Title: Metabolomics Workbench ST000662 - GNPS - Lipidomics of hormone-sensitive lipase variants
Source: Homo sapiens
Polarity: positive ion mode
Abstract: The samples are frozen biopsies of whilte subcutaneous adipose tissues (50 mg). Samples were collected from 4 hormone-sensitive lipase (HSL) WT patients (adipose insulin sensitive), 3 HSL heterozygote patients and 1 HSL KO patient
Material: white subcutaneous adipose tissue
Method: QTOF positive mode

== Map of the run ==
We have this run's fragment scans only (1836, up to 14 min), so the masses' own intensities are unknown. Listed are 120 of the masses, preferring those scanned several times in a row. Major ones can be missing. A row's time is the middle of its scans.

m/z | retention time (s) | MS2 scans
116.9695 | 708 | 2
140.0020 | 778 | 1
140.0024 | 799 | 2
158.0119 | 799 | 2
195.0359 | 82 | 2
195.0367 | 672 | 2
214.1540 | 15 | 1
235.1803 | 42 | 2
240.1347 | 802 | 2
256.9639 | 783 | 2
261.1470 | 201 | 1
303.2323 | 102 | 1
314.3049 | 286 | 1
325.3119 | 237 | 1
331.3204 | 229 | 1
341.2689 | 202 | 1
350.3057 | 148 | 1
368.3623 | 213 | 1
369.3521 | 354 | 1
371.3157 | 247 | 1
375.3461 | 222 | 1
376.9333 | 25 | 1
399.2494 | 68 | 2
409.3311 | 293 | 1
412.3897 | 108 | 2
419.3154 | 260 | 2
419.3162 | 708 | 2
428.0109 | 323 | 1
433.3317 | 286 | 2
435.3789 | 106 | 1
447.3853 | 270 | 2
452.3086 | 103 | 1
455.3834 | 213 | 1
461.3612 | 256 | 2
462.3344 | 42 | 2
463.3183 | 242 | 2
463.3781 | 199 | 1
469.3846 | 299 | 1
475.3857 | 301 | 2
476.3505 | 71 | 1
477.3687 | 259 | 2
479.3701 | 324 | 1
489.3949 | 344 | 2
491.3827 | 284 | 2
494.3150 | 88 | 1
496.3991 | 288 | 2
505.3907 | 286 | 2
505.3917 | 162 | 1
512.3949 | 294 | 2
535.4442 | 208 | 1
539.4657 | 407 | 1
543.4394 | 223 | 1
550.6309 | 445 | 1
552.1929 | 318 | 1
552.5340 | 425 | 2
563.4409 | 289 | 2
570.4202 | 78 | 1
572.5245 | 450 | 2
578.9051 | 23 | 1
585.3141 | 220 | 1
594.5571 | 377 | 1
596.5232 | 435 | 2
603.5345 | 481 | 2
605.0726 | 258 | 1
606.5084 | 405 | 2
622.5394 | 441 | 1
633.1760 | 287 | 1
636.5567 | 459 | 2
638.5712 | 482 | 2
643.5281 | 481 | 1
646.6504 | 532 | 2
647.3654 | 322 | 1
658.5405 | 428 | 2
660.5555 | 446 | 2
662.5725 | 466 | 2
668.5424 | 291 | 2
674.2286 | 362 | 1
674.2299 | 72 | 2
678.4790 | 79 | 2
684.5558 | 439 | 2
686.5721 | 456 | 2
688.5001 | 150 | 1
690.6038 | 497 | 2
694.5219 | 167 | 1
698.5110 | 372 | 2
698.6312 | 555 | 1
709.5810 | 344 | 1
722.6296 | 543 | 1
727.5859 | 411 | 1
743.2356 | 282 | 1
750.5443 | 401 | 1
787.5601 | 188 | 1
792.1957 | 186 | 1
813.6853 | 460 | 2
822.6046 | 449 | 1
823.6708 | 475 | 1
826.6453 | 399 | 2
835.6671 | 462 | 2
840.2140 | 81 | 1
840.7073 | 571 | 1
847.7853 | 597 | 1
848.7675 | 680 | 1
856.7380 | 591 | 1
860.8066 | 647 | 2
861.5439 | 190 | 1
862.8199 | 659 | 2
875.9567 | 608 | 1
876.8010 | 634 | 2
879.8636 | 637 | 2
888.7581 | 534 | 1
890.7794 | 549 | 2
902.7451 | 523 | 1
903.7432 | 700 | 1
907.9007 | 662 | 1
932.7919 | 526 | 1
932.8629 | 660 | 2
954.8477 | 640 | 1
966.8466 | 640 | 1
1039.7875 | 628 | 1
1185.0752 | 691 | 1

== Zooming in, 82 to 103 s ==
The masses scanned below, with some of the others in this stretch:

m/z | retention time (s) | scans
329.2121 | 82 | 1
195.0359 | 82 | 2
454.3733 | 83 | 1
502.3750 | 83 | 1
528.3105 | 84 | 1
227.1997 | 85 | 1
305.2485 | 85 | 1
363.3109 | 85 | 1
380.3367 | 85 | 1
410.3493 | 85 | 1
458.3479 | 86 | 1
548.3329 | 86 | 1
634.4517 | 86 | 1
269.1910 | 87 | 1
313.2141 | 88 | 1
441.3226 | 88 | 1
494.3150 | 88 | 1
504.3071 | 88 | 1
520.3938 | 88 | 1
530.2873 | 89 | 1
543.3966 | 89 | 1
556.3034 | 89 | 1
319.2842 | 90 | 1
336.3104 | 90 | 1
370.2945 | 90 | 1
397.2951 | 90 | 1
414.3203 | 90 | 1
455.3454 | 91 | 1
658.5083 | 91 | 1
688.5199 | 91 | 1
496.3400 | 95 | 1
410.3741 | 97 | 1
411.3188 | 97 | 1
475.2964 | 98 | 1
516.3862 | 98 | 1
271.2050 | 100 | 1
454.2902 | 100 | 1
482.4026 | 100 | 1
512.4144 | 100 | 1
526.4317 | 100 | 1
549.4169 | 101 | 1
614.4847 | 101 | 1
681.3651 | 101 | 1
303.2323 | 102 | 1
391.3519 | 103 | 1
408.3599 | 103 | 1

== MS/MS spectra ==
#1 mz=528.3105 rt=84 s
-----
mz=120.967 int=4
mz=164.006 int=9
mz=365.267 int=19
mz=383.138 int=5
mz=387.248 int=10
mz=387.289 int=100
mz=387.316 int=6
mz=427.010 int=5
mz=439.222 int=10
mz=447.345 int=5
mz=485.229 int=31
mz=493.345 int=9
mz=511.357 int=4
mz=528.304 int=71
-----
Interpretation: lysophosphatidylethanolamine; LPE 22:5; C27H46NO7P; [M+H]+.

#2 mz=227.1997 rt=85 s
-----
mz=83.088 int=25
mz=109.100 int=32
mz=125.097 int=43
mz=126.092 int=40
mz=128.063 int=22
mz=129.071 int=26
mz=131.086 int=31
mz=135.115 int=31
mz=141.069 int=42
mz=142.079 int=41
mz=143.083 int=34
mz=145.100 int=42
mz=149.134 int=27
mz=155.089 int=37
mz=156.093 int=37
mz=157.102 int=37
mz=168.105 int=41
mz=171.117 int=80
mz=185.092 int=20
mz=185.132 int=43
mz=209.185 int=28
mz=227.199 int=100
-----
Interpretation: No formula scored well. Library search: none.

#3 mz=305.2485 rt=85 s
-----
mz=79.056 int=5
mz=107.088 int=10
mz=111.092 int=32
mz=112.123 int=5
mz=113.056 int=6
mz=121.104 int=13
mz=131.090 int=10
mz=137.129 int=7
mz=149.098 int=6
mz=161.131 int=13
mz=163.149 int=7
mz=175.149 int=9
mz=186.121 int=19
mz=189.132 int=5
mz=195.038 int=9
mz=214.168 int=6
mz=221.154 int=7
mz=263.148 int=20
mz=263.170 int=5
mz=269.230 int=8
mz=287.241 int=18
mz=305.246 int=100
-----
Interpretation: Tentative composition C20H33O2+.

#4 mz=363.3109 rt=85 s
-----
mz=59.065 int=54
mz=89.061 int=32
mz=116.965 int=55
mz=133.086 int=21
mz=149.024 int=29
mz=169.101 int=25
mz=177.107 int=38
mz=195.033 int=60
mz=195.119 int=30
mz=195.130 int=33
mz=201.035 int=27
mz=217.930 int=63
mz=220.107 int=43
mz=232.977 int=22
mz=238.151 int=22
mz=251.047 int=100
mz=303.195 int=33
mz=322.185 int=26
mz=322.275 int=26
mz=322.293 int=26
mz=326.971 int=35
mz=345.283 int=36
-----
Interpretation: By mass alone: 89.061 C4H9O2+. No formula scored well. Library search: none.

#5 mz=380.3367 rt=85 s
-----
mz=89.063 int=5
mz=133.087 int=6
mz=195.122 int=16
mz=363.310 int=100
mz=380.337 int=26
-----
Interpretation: Losses from the precursor: NH3 to 363.310. [M+NH4]+ of C20H42O5; probably 3,6,9,12-Tetraoxatetracosan-1-ol, CCCCCCCCCCCCOCCOCCOCCOCCO or a near isomer. Likely class: Organooxygen compounds.

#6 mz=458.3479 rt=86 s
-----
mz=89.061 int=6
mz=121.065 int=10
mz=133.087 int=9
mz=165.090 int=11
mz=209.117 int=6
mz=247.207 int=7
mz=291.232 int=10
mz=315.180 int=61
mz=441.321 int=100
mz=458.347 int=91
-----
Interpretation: C25H48NO6+; most likely C25H44O6 as [M+NH4]+. No structure assigned. Likely class: Benzene and substituted derivatives.
Ranked candidates for C25H44O6 [M+NH4]+:
50% CCCCCCC(C)(C)c1ccc(OCCOCCOCCOCCOCCO)cc1
6% CCCCCCCCCc1ccc(OCCOCCOCCOCCOCCO)cc1
4% CCC(C)CCC(CC)c1ccc(OCCOCCOCCOCCOCCO)cc1
4% CCCCCC(C)(CC)c1ccc(OCCOCCOCCOCCOCCO)cc1
36% none of these

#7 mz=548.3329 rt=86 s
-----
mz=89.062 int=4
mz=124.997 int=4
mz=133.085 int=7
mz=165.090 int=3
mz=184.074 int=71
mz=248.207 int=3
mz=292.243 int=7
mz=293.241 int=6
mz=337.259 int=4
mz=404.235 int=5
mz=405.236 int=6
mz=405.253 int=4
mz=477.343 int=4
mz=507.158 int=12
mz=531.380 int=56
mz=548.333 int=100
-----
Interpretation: Tentative composition C27H51NO8P+. This scan alone may not settle the call.

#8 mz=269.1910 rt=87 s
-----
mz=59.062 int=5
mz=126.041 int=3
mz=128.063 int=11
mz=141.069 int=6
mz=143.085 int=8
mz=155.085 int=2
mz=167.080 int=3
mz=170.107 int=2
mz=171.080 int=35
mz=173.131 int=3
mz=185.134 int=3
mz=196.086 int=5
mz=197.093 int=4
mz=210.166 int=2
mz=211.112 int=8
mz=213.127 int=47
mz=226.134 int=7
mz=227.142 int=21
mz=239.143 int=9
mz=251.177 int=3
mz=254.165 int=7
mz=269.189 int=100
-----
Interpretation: By mass alone: 155.085 C12H11+, 143.085 C11H11+. No formula scored well. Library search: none.

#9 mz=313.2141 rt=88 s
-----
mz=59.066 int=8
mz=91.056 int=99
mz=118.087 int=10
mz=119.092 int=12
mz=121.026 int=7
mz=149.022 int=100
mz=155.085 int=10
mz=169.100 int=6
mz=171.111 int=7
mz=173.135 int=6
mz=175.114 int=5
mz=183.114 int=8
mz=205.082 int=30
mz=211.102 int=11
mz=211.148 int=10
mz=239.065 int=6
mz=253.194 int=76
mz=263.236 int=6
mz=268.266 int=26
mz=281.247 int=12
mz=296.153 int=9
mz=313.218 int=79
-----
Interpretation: Losses from the precursor: C2H4O2 to 253.194. By mass alone: 118.087 C5H12NO2+. No formula scored well. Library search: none.

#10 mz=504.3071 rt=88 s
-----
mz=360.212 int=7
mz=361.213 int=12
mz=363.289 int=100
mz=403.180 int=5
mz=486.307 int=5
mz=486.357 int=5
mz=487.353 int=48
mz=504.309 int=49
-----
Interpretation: lysophosphatidylethanolamine; LPE 20:3; C25H46NO7P; [M+H]+.

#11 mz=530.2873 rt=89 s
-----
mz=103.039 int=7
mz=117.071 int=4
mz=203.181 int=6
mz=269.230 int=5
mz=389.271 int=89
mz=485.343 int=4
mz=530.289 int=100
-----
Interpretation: Peaks explained: 389.271 C24H37O4+, 103.039 C4H7O3+. Composition C26H45NO8P+; not identified further. Likely class: Glycerophospholipids.

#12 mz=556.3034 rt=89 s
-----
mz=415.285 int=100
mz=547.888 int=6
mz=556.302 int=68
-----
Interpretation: Losses from the precursor: C2H8NO4P to 415.285. Tentative composition C28H47NO8P+. Likely class: Glycerophospholipids.

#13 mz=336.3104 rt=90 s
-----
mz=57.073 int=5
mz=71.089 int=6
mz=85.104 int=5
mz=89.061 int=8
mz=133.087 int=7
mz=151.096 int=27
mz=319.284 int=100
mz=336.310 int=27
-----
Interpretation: Losses from the precursor: NH3 to 319.284. Assigned product ions: 319.284 C18H39O4+, 151.096 C6H15O4+. Tentatively Triethylene Glycol Monododecyl Ether, CCCCCCCCCCCCOCCOCCOCCO or a related isomer (C18H38O4, [M+NH4]+). Likely class: Organooxygen compounds.

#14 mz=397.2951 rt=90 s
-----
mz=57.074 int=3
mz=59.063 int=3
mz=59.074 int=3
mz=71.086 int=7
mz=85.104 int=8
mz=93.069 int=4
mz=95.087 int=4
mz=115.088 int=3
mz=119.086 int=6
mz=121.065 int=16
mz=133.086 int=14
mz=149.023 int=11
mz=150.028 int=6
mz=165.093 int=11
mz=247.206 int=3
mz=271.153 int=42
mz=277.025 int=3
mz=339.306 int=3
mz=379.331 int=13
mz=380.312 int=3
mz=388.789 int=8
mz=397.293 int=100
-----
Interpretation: C23H41O5+; most likely C23H40O5 as [M+H]+. No structure assigned.
Ranked candidates for C23H40O5 [M+H]+:
15% nonoxynol 4, CCCCCCCCCc1ccc(OCCOCCOCCOCCO)cc1
12% 2-[2-[2-(2-nonoxyethoxy)ethoxy]ethoxy]ethoxybenzene, CCCCCCCCCOCCOCCOCCOCCOc1ccccc1
5% CC(C)CCCCCCc1ccc(OCCOCCOCCOCCO)cc1
3% CCCCCCC(C)(C)c1ccc(OCCOCCOCCOCCO)cc1
65% none of these

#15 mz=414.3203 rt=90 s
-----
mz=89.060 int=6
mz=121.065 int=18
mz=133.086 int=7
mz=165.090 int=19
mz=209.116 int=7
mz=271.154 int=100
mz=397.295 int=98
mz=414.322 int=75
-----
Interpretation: Appears at about the same time as scan 14, and the two masses fit one molecule, C23H40O5, as [M+H]+ there and [M+NH4]+ here. So this ion is probably C23H44NO5+.

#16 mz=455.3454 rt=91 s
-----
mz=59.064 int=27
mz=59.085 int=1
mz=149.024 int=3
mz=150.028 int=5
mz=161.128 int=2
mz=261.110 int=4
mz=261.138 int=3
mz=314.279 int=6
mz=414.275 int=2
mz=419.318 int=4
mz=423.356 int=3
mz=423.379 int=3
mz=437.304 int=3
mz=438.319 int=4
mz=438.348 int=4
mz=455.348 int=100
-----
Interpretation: Losses from the precursor: NH3 to 438.319. Tentative composition C25H47N2O5+. Another ion of the same compound would help confirm this.

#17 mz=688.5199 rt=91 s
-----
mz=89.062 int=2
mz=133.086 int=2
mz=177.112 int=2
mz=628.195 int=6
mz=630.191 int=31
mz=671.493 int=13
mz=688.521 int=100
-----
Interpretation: Losses from the precursor: NH3 to 671.493. Fragment formulas: 671.493 C34H71O12+, 177.112 C8H17O4+, 133.086 C6H13O3+. C34H74NO12+; most likely C34H70O12 as [M+NH4]+. No structure assigned.

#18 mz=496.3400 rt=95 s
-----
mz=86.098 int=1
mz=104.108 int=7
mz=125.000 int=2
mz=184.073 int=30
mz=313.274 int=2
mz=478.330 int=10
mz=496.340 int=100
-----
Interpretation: Lipid: LPC 16:0 (C24H50NO7P, [M+H]+).

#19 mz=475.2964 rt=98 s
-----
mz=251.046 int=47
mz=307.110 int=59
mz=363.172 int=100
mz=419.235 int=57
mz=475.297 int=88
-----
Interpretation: Losses from the precursor: C4H8 to 419.235. Fragment formulas: 363.172 C20H28O4P+, 307.110 C16H20O4P+. [M+H]+ of C28H43O4P; best candidate, uncertain: bis(2,4-ditert-butylphenyl) hydrogen phosphate, CC(C)(C)c1ccc(OP(=O)(O)Oc2ccc(C(C)(C)C)cc2C(C)(C)C)c(C(C)(C)C)c1. Likely class: Organic phosphoric acids and derivatives.
Ranked candidates for C28H43O4P [M+H]+:
59% bis(2,4-ditert-butylphenyl) hydrogen phosphate, CC(C)(C)c1ccc(OP(=O)(O)Oc2ccc(C(C)(C)C)cc2C(C)(C)C)c(C(C)(C)C)c1
41% none of these

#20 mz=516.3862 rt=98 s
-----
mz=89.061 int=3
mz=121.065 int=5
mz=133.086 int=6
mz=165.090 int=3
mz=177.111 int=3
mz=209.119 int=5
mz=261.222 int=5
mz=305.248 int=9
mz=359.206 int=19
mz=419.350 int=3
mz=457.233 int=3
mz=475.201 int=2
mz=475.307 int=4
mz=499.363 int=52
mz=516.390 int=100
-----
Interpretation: C28H54NO7+; most likely C28H50O7 as [M+NH4]+. No structure assigned. Likely class: Benzene and substituted derivatives.
Ranked candidates for C28H50O7 [M+NH4]+:
8% CCCCCCCCCCc1ccc(OCCOCCOCCOCCOCCOCCO)cc1
3% CCCCCCCC(C)(C)c1ccc(OCCOCCOCCOCCOCCOCCO)cc1 (in silico)
89% none of these

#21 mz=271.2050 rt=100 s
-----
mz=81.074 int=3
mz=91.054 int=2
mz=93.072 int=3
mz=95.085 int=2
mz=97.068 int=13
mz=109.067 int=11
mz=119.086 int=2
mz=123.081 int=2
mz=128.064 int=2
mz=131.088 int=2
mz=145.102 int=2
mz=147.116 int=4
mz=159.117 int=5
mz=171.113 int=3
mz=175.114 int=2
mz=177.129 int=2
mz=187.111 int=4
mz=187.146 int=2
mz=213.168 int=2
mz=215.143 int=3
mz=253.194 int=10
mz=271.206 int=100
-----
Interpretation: Losses from the precursor: C4H8 to 215.143. By mass alone: 159.117 C12H15+, 123.081 C8H11O+, 119.086 C9H11+, 95.085 C7H11+, 91.054 C7H7+. No formula scored well. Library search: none.

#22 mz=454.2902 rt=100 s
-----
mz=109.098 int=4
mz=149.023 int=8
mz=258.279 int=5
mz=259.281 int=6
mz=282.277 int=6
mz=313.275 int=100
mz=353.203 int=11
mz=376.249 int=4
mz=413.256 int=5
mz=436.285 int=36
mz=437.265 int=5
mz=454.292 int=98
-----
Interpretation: Assigned product ions: 436.285 C21H43NO6P+, 313.275 C19H37O3+, 149.023 C8H5O3+. Fragments are those of a lysophosphatidylethanolamine. Mass fits LPE 16:0, C21H44NO7P, as [M+H]+.

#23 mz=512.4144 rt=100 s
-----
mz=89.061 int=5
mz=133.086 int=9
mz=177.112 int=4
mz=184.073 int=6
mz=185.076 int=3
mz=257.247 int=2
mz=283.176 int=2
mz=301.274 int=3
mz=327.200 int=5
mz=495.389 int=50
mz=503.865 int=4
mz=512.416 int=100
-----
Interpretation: Losses from the precursor: NH3 to 495.389. Tentatively Dodecylheptaglycol, CCCCCCCCCCCCOCCOCCOCCOCCOCCOCCOCCO or a related isomer (C26H54O8, [M+NH4]+). Likely class: Organooxygen compounds.

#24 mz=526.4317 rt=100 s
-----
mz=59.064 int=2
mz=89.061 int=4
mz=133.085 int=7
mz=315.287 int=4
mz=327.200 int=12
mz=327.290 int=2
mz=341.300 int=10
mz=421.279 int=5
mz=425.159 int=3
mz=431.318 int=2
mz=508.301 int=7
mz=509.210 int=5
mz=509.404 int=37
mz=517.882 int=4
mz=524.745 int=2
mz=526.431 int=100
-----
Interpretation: Losses from the precursor: NH3 to 509.404. Tentative composition C27H60NO8+. This scan alone may not settle the call.

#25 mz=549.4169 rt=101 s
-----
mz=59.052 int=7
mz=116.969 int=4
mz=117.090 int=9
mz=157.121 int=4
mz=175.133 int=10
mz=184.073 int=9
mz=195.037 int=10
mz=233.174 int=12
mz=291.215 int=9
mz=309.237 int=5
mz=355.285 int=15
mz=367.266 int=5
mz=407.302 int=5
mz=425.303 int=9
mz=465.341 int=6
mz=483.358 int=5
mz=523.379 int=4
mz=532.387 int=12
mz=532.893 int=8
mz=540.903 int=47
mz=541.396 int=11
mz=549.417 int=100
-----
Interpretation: No formula scored well. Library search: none.

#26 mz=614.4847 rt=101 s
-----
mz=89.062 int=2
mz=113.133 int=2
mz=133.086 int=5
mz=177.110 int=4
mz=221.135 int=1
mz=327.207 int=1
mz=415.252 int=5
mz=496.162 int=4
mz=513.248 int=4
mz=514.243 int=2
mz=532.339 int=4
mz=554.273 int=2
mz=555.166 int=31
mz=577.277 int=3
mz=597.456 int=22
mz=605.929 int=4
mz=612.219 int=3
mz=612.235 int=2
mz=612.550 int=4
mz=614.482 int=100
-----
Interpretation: Tentative composition C31H68NO10+.

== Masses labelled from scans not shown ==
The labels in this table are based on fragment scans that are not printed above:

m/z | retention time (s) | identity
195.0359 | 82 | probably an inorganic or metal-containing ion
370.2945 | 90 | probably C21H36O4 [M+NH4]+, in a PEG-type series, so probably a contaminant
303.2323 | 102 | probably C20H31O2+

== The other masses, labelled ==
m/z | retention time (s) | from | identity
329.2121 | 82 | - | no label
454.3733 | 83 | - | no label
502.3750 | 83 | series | probably an ethoxylated polymer, in a series 44.026 Da apart in neutral mass
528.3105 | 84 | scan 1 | LPE 22:5, C27H46NO7P [M+H]+
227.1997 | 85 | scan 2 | no label
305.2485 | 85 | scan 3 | tentatively C20H33O2+
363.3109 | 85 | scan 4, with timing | probably [M+H]+ of the molecule that gives 380.3367 (likely 3,6,9,12-Tetraoxatetracosan-1-ol or an isomer), usually a lab contaminant
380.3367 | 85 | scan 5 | likely 3,6,9,12-Tetraoxatetracosan-1-ol or an isomer, C20H42O5 [M+NH4]+, usually a lab contaminant
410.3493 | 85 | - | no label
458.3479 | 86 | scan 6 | probably C25H44O6 [M+NH4]+, in a PEG-type series, so probably a contaminant
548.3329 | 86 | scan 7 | tentatively C27H51NO8P+
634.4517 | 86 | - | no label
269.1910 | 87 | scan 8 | no label
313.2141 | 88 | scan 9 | no label
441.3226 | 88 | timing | probably [M+H]+ of the molecule that gives 458.3479 (C25H44O6), in a PEG-type series, so probably a contaminant
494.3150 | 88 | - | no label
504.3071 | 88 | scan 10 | LPE 20:3, C25H46NO7P [M+H]+
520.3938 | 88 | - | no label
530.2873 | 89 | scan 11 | C26H45NO8P+
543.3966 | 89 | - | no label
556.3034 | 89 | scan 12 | tentatively C28H47NO8P+
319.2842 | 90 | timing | probably [M+H]+ of the molecule that gives 336.3104 (tentatively Triethylene Glycol Monododecyl Ether or an isomer), usually a lab contaminant
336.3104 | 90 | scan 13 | tentatively Triethylene Glycol Monododecyl Ether or an isomer, C18H38O4 [M+NH4]+, usually a lab contaminant
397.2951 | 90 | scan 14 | probably C23H40O5 [M+H]+
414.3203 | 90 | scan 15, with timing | probably [M+NH4]+ of the molecule that gives 397.2951 (C23H40O5)
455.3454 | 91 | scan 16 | tentatively C25H47N2O5+
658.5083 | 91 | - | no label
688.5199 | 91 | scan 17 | probably C34H70O12 [M+NH4]+
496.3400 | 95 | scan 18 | LPC 16:0, C24H50NO7P [M+H]+
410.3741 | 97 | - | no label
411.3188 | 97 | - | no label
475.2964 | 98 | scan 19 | tentatively bis(2,4-ditert-butylphenyl) hydrogen phosphate, C28H43O4P [M+H]+, usually a lab contaminant
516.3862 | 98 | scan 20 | probably C28H50O7 [M+NH4]+
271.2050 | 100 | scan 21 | no label
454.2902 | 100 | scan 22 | LPE 16:0, C21H44NO7P [M+H]+
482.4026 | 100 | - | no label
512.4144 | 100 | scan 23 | tentatively Dodecylheptaglycol or an isomer, C26H54O8 [M+NH4]+, usually a lab contaminant
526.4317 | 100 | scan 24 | tentatively C27H60NO8+
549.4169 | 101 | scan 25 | no label
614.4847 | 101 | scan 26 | tentatively C31H68NO10+
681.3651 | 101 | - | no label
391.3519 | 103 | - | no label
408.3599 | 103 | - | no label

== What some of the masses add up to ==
- At 85 s, 2 masses probably come from one molecule, likely 3,6,9,12-Tetraoxatetracosan-1-ol or an isomer (C20H42O5), usually a lab contaminant: 380.3367 [M+NH4]+ and 363.3109 [M+H]+.
- At 86 s, 2 masses probably come from one molecule, C25H44O6, in a PEG-type series, so probably a contaminant: 458.3479 [M+NH4]+ and 441.3226 [M+H]+.
- At 90 s, 2 masses probably come from one molecule, tentatively Triethylene Glycol Monododecyl Ether or an isomer (C18H38O4), usually a lab contaminant: 336.3104 [M+NH4]+ and 319.2842 [M+H]+.
- At 90 s, 2 masses probably come from one molecule, C23H40O5: 397.2951 [M+H]+ and 414.3203 [M+NH4]+.